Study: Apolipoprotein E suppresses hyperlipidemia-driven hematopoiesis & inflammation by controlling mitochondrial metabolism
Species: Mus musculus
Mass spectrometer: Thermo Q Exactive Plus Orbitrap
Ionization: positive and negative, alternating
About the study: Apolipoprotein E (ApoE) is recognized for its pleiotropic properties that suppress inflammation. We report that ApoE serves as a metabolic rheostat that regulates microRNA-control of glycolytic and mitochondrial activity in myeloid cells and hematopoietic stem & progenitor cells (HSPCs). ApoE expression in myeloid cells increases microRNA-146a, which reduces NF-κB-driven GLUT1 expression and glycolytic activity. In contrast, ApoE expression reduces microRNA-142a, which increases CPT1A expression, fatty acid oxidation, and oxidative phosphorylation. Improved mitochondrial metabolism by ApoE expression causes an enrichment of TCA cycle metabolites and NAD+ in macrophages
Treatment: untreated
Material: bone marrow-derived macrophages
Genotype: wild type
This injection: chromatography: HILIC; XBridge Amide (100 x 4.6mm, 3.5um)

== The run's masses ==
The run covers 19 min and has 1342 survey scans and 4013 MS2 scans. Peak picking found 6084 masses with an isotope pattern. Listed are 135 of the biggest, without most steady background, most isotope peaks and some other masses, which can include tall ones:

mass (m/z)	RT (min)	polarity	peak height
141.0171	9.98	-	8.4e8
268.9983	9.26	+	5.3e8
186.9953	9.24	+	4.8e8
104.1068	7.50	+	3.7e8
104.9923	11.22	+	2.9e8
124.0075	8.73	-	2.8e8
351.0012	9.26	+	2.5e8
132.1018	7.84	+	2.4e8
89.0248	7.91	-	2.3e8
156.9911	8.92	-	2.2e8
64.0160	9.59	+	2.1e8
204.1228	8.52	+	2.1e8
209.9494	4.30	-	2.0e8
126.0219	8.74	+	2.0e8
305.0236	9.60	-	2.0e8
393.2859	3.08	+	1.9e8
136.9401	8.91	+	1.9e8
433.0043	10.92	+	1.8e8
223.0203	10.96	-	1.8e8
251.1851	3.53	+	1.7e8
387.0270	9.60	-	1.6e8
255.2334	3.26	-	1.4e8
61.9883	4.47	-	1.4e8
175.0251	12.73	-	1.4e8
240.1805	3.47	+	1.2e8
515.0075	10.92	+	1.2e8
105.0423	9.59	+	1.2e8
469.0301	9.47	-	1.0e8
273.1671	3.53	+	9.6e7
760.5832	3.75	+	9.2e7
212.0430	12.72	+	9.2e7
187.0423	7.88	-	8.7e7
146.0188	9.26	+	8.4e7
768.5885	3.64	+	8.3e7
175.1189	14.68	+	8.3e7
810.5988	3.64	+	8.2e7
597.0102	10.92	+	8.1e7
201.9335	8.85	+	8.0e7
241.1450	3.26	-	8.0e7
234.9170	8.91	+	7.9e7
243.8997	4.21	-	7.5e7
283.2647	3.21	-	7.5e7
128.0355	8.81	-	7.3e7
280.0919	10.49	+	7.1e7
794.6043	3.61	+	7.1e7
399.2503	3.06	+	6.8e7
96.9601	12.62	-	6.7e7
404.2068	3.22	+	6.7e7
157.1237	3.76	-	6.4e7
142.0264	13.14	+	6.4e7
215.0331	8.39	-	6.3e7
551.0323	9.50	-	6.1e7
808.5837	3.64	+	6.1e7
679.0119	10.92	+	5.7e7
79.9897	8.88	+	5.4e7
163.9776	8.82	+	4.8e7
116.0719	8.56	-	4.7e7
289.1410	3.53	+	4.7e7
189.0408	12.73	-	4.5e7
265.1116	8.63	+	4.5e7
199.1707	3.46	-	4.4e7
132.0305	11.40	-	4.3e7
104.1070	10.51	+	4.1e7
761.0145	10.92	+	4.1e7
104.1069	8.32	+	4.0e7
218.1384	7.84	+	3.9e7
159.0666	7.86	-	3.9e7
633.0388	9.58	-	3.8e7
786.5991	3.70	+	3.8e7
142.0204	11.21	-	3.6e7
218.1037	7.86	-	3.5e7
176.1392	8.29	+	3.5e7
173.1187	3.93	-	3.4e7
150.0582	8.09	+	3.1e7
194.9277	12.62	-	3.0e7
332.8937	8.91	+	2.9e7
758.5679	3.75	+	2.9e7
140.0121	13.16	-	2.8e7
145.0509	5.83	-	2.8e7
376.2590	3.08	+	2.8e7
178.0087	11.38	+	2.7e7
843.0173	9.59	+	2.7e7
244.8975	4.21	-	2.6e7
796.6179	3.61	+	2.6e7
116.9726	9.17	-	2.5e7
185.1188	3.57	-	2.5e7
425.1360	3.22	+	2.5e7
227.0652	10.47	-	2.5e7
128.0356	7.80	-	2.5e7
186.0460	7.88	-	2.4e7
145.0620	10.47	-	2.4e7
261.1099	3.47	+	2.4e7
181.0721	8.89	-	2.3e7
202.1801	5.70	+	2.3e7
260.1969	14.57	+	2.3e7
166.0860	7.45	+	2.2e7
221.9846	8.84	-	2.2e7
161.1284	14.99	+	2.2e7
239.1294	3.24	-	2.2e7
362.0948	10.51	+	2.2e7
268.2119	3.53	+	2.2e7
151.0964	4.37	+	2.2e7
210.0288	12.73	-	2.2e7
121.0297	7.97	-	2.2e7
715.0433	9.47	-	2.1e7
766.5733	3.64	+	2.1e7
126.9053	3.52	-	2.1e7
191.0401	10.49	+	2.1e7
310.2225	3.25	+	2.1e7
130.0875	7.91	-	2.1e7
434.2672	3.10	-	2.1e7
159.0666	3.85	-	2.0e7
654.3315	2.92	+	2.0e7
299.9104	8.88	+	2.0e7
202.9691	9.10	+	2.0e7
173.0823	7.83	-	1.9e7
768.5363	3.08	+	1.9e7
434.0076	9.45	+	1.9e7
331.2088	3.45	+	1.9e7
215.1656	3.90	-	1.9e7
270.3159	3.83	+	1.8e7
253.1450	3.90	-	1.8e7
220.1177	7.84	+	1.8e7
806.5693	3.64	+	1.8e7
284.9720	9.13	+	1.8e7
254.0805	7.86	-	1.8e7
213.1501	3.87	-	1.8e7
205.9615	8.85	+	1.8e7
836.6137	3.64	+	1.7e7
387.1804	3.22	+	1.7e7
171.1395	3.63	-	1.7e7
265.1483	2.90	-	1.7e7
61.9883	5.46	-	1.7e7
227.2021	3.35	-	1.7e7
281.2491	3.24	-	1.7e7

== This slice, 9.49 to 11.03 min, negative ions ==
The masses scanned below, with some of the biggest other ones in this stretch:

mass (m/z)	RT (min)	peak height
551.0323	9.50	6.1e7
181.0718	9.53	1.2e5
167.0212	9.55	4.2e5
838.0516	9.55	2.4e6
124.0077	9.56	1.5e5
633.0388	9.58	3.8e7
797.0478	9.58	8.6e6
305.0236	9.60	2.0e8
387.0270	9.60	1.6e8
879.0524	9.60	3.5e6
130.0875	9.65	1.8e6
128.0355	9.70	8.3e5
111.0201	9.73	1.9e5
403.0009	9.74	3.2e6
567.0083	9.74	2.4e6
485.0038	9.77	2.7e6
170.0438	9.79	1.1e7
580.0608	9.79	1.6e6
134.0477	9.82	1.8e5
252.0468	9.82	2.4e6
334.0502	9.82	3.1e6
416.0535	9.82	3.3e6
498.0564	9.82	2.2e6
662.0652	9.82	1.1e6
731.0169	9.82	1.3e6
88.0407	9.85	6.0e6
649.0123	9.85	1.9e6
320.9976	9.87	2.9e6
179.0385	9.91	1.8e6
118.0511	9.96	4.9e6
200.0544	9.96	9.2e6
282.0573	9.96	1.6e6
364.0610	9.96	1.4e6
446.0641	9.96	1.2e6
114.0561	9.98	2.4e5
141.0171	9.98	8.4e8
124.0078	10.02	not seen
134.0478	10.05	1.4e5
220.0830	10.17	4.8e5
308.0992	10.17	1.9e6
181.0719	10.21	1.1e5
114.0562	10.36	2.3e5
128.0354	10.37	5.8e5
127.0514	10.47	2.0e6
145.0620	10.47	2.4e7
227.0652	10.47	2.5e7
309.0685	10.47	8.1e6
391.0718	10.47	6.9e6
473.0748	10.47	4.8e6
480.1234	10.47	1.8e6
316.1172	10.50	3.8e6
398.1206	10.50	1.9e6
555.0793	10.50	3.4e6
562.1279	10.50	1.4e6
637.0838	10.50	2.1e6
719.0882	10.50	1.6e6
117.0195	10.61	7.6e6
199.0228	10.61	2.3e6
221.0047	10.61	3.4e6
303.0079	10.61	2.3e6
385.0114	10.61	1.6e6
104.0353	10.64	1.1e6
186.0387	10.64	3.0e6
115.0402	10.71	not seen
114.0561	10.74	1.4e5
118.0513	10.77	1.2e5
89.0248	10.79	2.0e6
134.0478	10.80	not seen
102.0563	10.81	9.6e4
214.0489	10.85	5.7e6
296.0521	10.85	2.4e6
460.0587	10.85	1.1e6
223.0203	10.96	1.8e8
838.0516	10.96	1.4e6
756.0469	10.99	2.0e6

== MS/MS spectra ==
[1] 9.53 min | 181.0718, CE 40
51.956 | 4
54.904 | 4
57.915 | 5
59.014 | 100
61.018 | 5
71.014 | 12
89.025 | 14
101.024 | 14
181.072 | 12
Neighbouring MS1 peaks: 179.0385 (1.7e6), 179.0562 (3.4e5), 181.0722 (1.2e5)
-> Likely Mannitol, OCC(O)C(O)C(O)C(O)CO or a close isomer (C6H14O6, [M-H]-).
Annotated peaks:
  59.014: C2H3O2- (loss of C4H10O4)
  71.014: C3H3O2-
  89.025: C3H5O3- (loss of C3H8O3)
  101.024: C4H5O3-
  181.072: C6H13O6- (precursor)

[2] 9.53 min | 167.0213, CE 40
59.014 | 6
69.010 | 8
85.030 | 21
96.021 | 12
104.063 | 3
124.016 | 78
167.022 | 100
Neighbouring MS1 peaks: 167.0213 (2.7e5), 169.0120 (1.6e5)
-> The ion is C5H3N4O3-.
Annotated peaks:
  69.010: C2HN2O- (loss of C3H2N2O2)
  96.021: C3H2N3O- (loss of C2HNO2)
  124.016: C4H2N3O2- (loss of HNCO)
  167.022: C5H3N4O3- (precursor)

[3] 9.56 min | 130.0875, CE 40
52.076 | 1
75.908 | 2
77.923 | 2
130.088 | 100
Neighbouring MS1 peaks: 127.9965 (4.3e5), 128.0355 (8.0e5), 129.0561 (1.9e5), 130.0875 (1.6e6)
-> The ion is C6H12NO2-.

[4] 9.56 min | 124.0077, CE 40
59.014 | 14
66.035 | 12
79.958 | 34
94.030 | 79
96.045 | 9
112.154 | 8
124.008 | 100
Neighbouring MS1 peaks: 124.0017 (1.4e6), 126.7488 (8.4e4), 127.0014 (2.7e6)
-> The ion is C2H6NO3S-. The spectrum may be mixed.

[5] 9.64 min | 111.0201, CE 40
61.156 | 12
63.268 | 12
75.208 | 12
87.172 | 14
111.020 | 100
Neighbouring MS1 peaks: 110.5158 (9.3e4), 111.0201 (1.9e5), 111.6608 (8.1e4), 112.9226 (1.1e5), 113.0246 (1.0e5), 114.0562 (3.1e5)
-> Ion formula probably C4H3N2O2-. This scan alone may not settle the call.

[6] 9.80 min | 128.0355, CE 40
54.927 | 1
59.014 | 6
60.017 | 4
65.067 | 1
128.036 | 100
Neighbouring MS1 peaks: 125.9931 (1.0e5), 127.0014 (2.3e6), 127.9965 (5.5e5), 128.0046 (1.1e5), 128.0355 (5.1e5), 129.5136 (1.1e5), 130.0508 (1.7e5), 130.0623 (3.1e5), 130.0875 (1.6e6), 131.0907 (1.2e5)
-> The ion is C5H6NO3-. The spectrum may be mixed.

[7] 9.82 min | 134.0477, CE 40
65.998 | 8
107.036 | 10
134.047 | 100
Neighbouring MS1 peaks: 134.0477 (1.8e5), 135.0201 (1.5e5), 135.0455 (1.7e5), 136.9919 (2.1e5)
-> The ion is C5H4N5-.
Annotated peaks:
  107.036: C4H3N4- (loss of HCN)
  134.047: C5H4N5- (precursor)

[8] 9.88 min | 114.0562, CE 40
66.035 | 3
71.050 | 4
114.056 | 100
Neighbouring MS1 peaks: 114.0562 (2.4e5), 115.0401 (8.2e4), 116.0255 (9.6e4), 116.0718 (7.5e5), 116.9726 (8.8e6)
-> Ion C5H8NO2-, likely [M-H]- of C5H9NO2; structure open. This scan alone may not settle the call.
Annotated peaks:
  66.035: C4H4N- (loss of CH4O2)
  71.050: C4H7O- (loss of HNCO)
  114.056: C5H8NO2- (precursor)

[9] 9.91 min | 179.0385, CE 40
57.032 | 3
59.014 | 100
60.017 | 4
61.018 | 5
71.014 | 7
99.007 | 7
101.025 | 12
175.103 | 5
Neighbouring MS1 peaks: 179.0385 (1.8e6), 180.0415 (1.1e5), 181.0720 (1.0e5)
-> Ion C6H11O4S-, likely [M-H]- of C6H12O4S; structure open. Class: Organooxygen compounds.
Annotated peaks:
  59.014: C2H3O2- (loss of C4H8O2S)
  71.014: C3H3O2- (loss of C3H8O2S)
  101.025: C4H5O3- (loss of C2H6OS)

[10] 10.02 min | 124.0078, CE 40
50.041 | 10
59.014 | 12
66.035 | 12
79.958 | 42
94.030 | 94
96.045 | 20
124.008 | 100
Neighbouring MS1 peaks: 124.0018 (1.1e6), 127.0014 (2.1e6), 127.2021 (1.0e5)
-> The ion is C2H6NO3S-.

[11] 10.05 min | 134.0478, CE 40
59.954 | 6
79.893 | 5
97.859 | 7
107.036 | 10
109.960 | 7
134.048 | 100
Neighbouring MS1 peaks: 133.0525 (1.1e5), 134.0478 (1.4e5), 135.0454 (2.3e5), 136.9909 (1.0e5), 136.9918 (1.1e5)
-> The ion is C5H4N5-.

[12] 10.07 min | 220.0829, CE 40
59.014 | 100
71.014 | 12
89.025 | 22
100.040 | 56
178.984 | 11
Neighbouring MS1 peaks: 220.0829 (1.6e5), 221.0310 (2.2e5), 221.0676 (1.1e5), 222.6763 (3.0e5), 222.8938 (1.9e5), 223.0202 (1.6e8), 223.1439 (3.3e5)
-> Likely N-acetylglucosamine, CC(=O)NC1C(O)OC(CO)C(O)C1O or a close isomer (C8H15NO6, [M-H]-). Class: Organooxygen compounds.
Annotated peaks:
  59.014: C2H3O2- (loss of C6H11NO4)
  71.014: C3H3O2- (loss of C5H11NO4)
  89.025: C3H5O3- (loss of C5H9NO3)
  100.040: C4H6NO2- (loss of C4H8O4)

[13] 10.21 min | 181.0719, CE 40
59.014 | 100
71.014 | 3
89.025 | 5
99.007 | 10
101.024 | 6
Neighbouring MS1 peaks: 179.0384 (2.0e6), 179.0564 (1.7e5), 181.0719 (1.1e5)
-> Likely Mannitol, OCC(O)C(O)C(O)C(O)CO or a close isomer (C6H14O6, [M-H]-). Class: Organooxygen compounds.
Annotated peaks:
  59.014: C2H3O2- (loss of C4H10O4)
  89.025: C3H5O3- (loss of C3H8O3)
  101.024: C4H5O3-

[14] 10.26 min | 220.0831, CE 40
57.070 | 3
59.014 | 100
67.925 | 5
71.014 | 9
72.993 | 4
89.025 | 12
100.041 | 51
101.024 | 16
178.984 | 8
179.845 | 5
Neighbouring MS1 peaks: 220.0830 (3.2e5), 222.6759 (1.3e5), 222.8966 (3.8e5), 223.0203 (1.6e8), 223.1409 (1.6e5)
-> C8H15NO6, seen as [M-H]-. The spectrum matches N-acetylglucosamine, C1(NC(C)=O)C(O)OC(CO)C(O)C1O (MSI level 2). The spectrum does not separate it from N-Acetyl-D-Mannosamine (CC(=O)NC(C=O)C(O)C(O)C(O)CO).
Annotated peaks:
  59.014: C2H3O2- (loss of C6H11NO4)
  89.025: C3H5O3- (loss of C5H9NO3)
  100.041: C4H6NO2- (loss of C4H8O4)
  101.024: C4H5O3- (loss of C4H9NO3)

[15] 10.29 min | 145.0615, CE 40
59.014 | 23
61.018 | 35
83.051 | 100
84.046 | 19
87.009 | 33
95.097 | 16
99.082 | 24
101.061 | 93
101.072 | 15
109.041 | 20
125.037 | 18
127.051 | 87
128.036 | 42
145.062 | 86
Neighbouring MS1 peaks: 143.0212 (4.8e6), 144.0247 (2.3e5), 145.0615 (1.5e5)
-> The ion is C5H9N2O3-.

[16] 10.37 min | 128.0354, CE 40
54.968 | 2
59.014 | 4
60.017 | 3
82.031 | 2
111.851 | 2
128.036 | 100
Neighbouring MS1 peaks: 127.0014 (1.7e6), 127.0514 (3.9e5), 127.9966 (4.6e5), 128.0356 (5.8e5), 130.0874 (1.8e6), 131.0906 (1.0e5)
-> The ion is C5H6NO3-.

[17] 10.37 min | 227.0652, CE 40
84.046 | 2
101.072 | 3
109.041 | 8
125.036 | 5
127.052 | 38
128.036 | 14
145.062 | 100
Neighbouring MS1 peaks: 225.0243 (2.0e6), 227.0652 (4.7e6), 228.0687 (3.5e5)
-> Comes out with scan 15, and the two masses fit one molecule, C5H10N2O3, as [M-H]- there and [M-H+CH3COONa]- here. Without that clue: By mass alone: 145.062 C5H9N2O3-, 128.036 C5H6NO3-, 127.052 C5H7N2O2-.

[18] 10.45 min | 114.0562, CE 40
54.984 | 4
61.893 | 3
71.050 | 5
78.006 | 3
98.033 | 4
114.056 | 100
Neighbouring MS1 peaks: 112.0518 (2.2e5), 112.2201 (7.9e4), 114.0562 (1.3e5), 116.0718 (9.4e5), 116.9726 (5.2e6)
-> Ion C5H8NO2-, likely [M-H]- of C5H9NO2; structure open.

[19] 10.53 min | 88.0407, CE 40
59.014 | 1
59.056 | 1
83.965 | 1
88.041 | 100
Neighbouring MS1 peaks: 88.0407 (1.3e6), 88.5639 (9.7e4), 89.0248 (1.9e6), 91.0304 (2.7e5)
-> Ion C3H6NO2-, likely [M-H]- of C3H7NO2; structure open.

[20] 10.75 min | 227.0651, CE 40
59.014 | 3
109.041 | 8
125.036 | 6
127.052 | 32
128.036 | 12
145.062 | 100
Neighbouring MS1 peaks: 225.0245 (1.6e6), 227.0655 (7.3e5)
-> This mass peaks at the same time as that of scan 15, and the two masses fit one molecule, C5H10N2O3, as [M-H]- there and [M-H+CH3COONa]- here. Going by this scan only: By mass alone: 145.062 C5H9N2O3-, 128.036 C5H6NO3-, 127.052 C5H7N2O2-.

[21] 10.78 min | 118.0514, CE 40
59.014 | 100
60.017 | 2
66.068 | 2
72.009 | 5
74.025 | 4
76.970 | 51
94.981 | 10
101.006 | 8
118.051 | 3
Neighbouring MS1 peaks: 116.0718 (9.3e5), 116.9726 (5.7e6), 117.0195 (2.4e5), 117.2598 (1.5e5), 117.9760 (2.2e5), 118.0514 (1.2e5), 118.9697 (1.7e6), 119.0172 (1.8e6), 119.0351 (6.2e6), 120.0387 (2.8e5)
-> Ion C4H8NO3-, likely [M-H]- of C4H9NO3; structure open.
Possible structures for C4H9NO3 [M-H]- (probability):
  .gamma.-Amino-.beta.-hydroxybutyric acid, NCC(O)CC(=O)O (0.38)
  threonine, CC(O)C(N)C(=O)O (0.11)
  N-ethoxy-N-hydroxyacetamide, CCON(O)C(C)=O (0.05)
  N-hydroxy-N-(2-hydroxyethyl)acetamide, CC(=O)N(O)CCO (0.03)
  none of these (0.43)
Annotated peaks:
  59.014: C2H3O2- (loss of C2H5NO)
  72.009: C2H2NO2- (loss of C2H6O)
  118.051: C4H8NO3- (precursor)

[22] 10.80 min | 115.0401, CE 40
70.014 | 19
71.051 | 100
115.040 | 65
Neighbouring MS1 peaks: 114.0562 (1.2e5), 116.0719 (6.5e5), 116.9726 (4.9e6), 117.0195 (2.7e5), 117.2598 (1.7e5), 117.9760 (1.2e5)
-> The ion is C5H7O3-. This scan alone may not settle the call.
Annotated peaks:
  71.051: C4H7O- (loss of CO2)
  115.040: C5H7O3- (precursor)

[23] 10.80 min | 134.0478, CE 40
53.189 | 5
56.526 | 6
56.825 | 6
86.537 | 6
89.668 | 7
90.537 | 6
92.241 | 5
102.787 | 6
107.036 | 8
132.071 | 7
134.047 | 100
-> Ion C5H4N5-, likely [M-H]- of C5H5N5; structure open.

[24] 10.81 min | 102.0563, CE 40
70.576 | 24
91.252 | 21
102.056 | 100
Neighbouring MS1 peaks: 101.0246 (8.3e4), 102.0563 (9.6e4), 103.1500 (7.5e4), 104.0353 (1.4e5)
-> The ion is C4H8NO2-. This scan alone may not settle the call.

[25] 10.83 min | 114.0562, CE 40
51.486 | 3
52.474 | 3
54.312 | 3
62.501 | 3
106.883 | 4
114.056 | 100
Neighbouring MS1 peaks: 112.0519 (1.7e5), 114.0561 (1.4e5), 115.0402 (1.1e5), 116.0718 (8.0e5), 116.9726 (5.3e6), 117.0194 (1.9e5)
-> The ion is C5H8NO2-. This scan alone may not settle the call.

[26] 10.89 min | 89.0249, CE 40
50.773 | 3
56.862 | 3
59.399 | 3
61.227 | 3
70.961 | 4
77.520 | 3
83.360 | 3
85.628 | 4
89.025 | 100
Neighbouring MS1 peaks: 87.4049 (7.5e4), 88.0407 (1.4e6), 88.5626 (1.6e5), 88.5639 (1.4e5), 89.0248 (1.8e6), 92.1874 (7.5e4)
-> The ion is C3H5O3-. This scan alone may not settle the call.

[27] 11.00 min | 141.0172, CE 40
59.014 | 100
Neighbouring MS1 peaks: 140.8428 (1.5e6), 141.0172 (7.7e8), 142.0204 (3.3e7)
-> Ion formula probably C4H6NaO4-. Another ion of the same compound would help confirm this.
Annotated peaks:
  59.014: C2H3O2- (loss of C2H3NaO2)

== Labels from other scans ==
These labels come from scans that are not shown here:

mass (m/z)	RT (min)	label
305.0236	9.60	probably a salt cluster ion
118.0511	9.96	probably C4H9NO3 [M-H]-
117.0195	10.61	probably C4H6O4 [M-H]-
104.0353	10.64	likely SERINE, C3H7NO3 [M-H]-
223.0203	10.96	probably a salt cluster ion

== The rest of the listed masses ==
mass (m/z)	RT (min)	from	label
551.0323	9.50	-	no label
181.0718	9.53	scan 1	likely Mannitol or an isomer, C6H14O6 [M-H]-
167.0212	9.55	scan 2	C5H3N4O3-
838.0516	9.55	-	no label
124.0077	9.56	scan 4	probably C2H6NO3S- (the spectrum may be mixed)
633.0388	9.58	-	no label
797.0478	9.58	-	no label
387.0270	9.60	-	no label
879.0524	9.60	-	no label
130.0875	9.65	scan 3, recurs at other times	probably C6H12NO2- (perhaps background, or a peak's tail)
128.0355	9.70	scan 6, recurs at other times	probably C5H6NO3- (the spectrum may be mixed) (perhaps background, or a peak's tail)
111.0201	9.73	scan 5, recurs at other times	tentatively C4H3N2O2- (perhaps background, or a peak's tail)
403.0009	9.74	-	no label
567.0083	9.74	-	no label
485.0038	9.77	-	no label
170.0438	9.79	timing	probably [M-H+CH3COONa]- of the molecule that gives 88.0407 (C3H7NO2)
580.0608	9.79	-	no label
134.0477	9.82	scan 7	C5H4N5-
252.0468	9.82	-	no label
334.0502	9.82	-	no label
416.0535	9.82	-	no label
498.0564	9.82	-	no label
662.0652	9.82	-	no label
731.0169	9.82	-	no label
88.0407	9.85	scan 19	probably C3H7NO2 [M-H]-
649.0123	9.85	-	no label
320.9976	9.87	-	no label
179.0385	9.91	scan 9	probably C6H12O4S [M-H]-
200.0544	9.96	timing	probably [M-H+CH3COONa]- of the molecule that gives 118.0511 (C4H9NO3)
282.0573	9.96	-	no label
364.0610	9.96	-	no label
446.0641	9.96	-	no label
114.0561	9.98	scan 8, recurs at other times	probably C5H9NO2 [M-H]- (perhaps background, or a peak's tail)
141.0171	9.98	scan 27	tentatively C4H6NaO4-
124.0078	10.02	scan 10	probably C2H6NO3S- (not in the survey scan, so doubtful)
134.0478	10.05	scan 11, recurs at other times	probably C5H4N5- (perhaps background, or a peak's tail)
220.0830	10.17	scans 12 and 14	likely N-acetylglucosamine or an isomer, C8H15NO6 [M-H]-
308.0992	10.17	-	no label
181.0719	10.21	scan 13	likely Mannitol or an isomer, C6H14O6 [M-H]-
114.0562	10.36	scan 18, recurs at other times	probably C5H9NO2 [M-H]- (perhaps background, or a peak's tail)
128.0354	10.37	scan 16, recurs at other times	probably C5H6NO3- (perhaps background, or a peak's tail)
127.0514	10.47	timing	probably [M-H-H2O]- of the molecule that gives 145.0620 (C5H10N2O3)
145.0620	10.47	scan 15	probably C5H9N2O3-, which with 227.0652 and 127.0514 fits [M-H]- of C5H10N2O3
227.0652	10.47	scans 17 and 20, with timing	probably [M-H+CH3COONa]- of the molecule that gives 145.0620 (C5H10N2O3)
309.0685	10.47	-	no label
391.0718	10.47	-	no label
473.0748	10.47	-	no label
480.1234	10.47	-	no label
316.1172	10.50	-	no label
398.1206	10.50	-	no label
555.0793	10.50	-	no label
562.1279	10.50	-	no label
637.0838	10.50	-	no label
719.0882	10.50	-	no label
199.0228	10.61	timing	probably [M-H+CH3COONa]- of the molecule that gives 117.0195 (C4H6O4)
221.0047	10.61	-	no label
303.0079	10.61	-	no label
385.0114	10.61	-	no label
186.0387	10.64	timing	probably [M-H+CH3COONa]- of the molecule that gives 104.0353 (likely SERINE)
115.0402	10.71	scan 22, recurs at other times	probably C5H7O3- (not in the survey scan, so doubtful) (perhaps background, or a peak's tail)
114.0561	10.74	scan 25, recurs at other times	probably C5H8NO2- (perhaps background, or a peak's tail)
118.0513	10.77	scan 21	probably C4H9NO3 [M-H]-
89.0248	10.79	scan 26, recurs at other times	probably C3H5O3- (perhaps background, or a peak's tail)
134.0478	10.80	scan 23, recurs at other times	probably C5H5N5 [M-H]- (not in the survey scan, so doubtful) (perhaps background, or a peak's tail)
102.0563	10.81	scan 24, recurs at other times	probably C4H8NO2- (perhaps background, or a peak's tail)
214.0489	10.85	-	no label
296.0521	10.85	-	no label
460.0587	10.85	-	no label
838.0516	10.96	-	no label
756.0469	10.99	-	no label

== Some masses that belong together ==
- At 9.85 min, 2 masses probably come from one molecule, C3H7NO2: 88.0407 [M-H]- and 170.0438 [M-H+CH3COONa]-.
- At 9.96 min, 2 masses probably come from one molecule, C4H9NO3: 118.0511 [M-H]- and 200.0544 [M-H+CH3COONa]-.
- At 10.47 min, 3 masses probably come from one molecule, C5H10N2O3: 145.0620 [M-H]-, 227.0652 [M-H+CH3COONa]- and 127.0514 [M-H-H2O]-.
- At 10.61 min, 2 masses probably come from one molecule, C4H6O4: 117.0195 [M-H]- and 199.0228 [M-H+CH3COONa]-.
- At 10.64 min, 2 masses probably come from one molecule, likely SERINE (C3H7NO3): 104.0353 [M-H]- and 186.0387 [M-H+CH3COONa]-.